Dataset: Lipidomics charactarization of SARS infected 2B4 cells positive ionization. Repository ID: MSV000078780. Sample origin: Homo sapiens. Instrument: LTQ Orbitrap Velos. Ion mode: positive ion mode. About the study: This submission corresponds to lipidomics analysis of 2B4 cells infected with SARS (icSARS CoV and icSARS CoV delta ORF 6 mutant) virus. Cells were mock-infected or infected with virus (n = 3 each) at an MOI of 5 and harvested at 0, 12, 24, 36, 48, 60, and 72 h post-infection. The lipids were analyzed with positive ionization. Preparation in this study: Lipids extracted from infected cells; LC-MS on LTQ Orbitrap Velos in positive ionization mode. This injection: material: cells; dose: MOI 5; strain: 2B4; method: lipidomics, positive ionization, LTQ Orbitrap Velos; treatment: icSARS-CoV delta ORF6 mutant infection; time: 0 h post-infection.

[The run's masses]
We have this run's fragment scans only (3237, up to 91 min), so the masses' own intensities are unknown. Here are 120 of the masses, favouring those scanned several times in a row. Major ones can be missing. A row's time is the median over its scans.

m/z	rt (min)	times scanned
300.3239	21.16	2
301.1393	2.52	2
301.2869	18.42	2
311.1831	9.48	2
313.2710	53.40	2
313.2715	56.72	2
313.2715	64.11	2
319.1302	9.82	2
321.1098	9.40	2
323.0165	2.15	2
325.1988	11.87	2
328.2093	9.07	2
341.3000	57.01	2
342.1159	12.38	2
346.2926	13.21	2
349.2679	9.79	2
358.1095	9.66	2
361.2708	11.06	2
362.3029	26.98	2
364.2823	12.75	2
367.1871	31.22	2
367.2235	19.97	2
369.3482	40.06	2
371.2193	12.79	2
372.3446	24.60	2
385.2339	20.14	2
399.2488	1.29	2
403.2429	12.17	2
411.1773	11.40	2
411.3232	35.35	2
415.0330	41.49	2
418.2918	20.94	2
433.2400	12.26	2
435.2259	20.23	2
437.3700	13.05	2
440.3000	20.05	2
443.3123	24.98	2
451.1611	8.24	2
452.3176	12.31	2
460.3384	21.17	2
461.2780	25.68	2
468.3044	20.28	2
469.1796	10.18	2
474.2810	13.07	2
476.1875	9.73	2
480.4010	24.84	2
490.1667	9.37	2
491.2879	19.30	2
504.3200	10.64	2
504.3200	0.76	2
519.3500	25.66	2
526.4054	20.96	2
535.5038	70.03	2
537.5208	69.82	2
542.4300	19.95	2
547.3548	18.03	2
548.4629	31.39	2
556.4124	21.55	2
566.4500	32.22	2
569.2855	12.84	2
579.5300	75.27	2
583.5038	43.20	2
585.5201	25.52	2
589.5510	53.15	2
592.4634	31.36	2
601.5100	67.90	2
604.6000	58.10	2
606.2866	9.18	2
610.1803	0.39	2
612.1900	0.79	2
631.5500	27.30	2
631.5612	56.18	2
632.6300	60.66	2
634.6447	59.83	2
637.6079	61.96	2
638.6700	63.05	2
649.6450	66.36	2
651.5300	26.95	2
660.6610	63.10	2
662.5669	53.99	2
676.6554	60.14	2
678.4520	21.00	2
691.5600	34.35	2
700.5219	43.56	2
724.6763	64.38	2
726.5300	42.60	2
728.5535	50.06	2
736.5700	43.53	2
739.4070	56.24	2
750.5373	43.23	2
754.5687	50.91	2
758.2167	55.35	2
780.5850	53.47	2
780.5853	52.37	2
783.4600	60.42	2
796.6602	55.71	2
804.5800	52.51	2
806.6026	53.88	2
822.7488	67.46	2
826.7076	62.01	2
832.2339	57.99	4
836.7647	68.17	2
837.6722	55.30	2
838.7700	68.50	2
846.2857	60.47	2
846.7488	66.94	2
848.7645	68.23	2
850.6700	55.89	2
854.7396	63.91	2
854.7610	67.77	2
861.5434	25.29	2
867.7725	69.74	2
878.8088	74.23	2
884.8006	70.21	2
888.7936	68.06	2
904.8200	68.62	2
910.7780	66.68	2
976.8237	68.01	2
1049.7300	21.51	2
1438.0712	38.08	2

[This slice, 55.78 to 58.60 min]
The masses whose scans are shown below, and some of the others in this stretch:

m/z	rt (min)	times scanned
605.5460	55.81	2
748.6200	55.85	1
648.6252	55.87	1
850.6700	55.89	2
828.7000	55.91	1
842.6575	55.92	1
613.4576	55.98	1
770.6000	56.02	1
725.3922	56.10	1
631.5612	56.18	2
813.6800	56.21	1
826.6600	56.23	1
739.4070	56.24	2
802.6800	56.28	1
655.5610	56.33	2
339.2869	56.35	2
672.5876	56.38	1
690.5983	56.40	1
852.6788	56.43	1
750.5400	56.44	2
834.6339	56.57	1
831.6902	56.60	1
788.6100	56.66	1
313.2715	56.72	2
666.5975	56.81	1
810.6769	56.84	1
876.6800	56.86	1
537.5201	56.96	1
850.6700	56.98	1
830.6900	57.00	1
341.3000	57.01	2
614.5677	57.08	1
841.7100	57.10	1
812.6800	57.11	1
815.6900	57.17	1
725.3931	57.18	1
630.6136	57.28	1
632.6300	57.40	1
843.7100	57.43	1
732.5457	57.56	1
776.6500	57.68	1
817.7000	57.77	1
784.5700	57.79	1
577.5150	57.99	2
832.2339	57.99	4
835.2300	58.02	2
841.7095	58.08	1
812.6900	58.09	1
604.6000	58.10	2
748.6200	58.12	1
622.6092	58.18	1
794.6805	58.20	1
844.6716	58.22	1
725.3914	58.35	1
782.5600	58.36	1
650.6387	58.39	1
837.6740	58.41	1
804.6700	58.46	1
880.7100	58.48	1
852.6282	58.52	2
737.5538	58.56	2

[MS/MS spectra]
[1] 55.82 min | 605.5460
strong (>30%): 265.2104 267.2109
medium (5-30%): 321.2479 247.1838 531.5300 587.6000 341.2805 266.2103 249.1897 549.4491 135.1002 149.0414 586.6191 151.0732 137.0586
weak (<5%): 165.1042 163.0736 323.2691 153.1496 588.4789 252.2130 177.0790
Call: The ion is C39H73O4+. A better scan would help confirm this.

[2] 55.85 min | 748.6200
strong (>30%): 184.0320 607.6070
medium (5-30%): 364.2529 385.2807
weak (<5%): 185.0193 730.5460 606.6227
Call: Ion formula probably C42H87NO7P+. A better scan would help confirm this.

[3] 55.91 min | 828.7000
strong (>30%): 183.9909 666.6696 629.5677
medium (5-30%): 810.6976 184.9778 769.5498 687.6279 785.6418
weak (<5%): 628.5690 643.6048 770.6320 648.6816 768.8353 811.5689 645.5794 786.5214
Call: Ion formula probably C52H94NO6+. Some main peaks are unassigned, so the spectrum may be mixed.

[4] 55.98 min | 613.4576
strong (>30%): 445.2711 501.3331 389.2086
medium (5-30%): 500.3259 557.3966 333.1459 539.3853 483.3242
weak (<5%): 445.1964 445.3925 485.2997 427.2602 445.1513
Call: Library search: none. Tentative formulas, best first: C42H61O3+, score 0.59. The first would be C42H60O3 as [M+H]+. If C42H61O3+: fragments: 557.3966 C38H53O3+, 539.3853 C38H51O2+, 501.3331 C34H45O3+, 483.3242 C34H43O2+, 445.2711 C30H37O3+, 389.2086 C26H29O3+, 333.1459 C22H21O3+. Mass differences fit C4H8 to 557.3966.

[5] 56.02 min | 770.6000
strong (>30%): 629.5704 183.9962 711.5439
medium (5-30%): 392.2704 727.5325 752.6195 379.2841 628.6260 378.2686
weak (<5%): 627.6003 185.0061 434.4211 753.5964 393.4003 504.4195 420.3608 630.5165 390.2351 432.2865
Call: Tentatively the lipid PE O-37:0 (C42H86NO7P, [M+Na]+). This ion alone may not settle the call.
Assigned peaks:
- 627.6003 = C41H80NaO2+ (loss of CH6NO5P)
- 183.9962 = CH8NNaO6P+

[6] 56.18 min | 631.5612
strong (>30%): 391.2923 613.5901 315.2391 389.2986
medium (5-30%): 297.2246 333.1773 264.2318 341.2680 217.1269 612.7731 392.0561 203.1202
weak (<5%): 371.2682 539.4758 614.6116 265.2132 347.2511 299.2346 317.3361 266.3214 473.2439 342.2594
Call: The ion is C41H75O4+. A better scan would help confirm this. Some main peaks are unassigned, so the spectrum may be mixed.

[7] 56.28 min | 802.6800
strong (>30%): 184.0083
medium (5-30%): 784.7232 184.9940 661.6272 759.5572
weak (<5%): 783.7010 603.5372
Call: Ion formula probably C46H94N2O6P+. What was isolated is the M+1 isotope of that ion.

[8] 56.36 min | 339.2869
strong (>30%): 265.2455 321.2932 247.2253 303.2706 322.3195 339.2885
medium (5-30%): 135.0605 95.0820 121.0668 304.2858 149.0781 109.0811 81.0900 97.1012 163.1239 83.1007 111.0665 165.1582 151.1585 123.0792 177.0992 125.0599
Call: Ion formula probably C21H39O3+. Some main peaks are unassigned, so the spectrum may be mixed.

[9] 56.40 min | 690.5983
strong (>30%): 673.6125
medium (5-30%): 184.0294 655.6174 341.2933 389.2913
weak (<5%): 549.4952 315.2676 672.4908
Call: Ion formula probably C43H80NO5+. A better scan would help confirm this. Some main peaks are unassigned, so the spectrum may be mixed.

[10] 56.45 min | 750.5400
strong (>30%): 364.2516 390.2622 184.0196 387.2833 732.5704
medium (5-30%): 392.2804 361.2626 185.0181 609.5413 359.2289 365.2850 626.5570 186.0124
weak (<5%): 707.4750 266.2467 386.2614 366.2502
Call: Ion formula probably C43H77NO7P+. Likely class: Glycerophospholipids. A better scan would help confirm this.
Assigned peaks:
- 390.2622 = C23H36NO4+

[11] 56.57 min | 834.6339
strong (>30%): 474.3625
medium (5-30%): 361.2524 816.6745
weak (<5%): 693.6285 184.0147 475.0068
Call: Ion formula probably C49H89NO7P+. A better scan would help confirm this.

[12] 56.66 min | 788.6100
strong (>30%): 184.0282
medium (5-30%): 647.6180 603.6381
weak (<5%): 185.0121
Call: Ion formula probably C44H87NO8P+. A better scan would help confirm this.

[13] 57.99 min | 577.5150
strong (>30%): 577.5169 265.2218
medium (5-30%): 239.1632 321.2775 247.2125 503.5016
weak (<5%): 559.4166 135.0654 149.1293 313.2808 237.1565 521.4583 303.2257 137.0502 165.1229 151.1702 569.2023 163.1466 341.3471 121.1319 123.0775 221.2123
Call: Ion formula probably C37H69O4+. A better scan would help confirm this.

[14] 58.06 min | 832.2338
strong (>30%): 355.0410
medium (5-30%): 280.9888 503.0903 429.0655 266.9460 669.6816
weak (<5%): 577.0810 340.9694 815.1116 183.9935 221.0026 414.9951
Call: Likely siloxane background ion. A better scan would help confirm this.

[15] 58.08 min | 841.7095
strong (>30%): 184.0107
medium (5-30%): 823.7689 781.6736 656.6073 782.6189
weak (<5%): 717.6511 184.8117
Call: Ion formula probably C49H98N2O6P+. A better scan would help confirm this.

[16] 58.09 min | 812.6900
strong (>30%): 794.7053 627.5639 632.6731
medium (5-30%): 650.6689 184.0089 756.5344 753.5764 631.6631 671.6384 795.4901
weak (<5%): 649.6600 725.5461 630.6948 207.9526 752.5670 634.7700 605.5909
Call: Ion formula probably C48H94NO8+.

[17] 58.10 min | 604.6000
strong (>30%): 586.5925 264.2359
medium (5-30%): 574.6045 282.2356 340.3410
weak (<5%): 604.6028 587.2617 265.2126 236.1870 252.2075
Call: The ion is C40H78NO2+. A better scan would help confirm this.

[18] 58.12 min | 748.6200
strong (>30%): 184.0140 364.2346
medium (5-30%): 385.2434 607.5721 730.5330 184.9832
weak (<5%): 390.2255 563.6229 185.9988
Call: Ion formula probably C42H87NO7P+. Likely class: Glycerophospholipids. A better scan would help confirm this.
Assigned peaks:
- 184.9832 = C3H6O7P+
- 184.0140 = C7H7NO3P+

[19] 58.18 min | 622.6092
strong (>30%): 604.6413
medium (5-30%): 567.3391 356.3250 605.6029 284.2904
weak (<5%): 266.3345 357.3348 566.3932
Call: Ion formula probably C40H80NO3+.

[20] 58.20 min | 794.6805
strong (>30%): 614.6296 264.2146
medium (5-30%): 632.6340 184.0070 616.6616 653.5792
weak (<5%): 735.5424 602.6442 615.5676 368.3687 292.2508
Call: C48H92NO7+; most likely C48H93NO8 as [M+H-H2O]+. No structure assigned. Likely class: Sphingolipids. A better scan would help confirm this.
Assigned peaks:
- 264.2146 = C13H30NO4+

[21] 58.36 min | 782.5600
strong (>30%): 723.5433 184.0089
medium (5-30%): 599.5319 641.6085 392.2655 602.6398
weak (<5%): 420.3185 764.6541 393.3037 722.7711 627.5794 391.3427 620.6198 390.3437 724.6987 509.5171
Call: Ion formula probably C42H82NNaO8P+. A better scan would help confirm this. Some main peaks are unassigned, so the spectrum may be mixed.

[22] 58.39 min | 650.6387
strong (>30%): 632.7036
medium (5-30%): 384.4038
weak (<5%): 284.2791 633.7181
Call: The ion is C42H84NO3+. A better scan would help confirm this. Some main peaks are unassigned, so the spectrum may be mixed.

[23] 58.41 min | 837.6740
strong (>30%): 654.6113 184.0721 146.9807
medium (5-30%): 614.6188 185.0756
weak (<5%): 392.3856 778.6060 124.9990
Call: Likely the lipid SM 42:1;O2 (C47H95N2O6P, [M+Na]+).
Assigned peaks:
- 392.3856 = C26H50NO+
- 146.9807 = C2H5NaO4P+

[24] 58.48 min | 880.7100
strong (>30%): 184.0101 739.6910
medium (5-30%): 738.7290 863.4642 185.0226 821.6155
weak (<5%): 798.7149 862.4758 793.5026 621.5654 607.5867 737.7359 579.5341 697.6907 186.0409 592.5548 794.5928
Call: Ion formula probably C52H99NO7P+. A better scan would help confirm this.

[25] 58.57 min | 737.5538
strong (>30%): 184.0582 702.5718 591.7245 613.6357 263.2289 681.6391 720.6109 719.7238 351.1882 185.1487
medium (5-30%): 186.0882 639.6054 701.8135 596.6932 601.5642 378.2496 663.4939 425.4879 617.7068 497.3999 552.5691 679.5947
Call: Ion formula probably C42H78N2O6P+. A better scan would help confirm this. Some main peaks are unassigned, so the spectrum may be mixed.

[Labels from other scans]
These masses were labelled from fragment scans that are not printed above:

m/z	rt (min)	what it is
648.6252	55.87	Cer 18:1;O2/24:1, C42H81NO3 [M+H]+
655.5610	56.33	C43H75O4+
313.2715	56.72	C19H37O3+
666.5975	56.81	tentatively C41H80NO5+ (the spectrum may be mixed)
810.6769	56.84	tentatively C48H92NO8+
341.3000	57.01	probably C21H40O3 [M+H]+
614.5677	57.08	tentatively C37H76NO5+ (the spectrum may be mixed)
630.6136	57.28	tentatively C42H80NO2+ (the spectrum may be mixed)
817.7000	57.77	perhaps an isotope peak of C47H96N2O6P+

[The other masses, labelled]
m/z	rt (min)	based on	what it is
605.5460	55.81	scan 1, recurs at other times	probably C39H73O4+ (perhaps background, or a peak's tail)
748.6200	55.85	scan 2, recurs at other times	tentatively C42H87NO7P+ (perhaps background, or a peak's tail)
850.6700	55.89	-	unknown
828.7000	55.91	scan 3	tentatively C52H94NO6+ (the spectrum may be mixed)
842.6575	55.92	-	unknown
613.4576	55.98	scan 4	unknown
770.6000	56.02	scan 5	tentatively PE O-37:0, C42H86NO7P [M+Na]+
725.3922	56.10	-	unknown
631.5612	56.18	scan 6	probably C41H75O4+ (the spectrum may be mixed)
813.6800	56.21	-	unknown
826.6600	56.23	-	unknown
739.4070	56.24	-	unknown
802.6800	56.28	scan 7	perhaps an isotope peak of C46H94N2O6P+
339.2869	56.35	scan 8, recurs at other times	tentatively C21H39O3+ (the spectrum may be mixed) (perhaps background, or a peak's tail)
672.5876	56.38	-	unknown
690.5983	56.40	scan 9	tentatively C43H80NO5+ (the spectrum may be mixed)
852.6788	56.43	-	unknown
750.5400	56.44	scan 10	tentatively C43H77NO7P+
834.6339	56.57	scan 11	tentatively C49H89NO7P+
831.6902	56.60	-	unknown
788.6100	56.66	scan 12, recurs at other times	tentatively C44H87NO8P+ (perhaps background, or a peak's tail)
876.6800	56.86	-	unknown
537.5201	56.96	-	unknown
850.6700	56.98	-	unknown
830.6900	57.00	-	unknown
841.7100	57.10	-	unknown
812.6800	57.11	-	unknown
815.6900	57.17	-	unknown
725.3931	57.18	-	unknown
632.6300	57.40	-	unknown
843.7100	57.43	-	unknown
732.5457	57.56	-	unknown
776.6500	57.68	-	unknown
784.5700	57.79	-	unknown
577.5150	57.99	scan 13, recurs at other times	tentatively C37H69O4+ (perhaps background, or a peak's tail)
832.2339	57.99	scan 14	probably a siloxane background ion
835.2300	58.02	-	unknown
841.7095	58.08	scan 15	tentatively C49H98N2O6P+
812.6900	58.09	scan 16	tentatively C48H94NO8+
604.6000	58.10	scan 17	probably C40H78NO2+
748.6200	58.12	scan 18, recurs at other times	tentatively C42H87NO7P+ (perhaps background, or a peak's tail)
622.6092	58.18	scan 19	tentatively C40H80NO3+
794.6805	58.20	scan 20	probably C48H93NO8 [M+H-H2O]+
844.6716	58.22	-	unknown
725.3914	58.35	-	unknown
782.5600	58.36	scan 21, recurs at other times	tentatively C42H82NNaO8P+ (the spectrum may be mixed) (perhaps background, or a peak's tail)
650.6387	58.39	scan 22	probably C42H84NO3+ (the spectrum may be mixed)
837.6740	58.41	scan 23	likely SM 42:1;O2, C47H95N2O6P [M+Na]+
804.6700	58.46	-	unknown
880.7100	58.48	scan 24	tentatively C52H99NO7P+
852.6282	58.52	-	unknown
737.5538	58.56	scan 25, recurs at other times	tentatively C42H78N2O6P+ (the spectrum may be mixed) (perhaps background, or a peak's tail)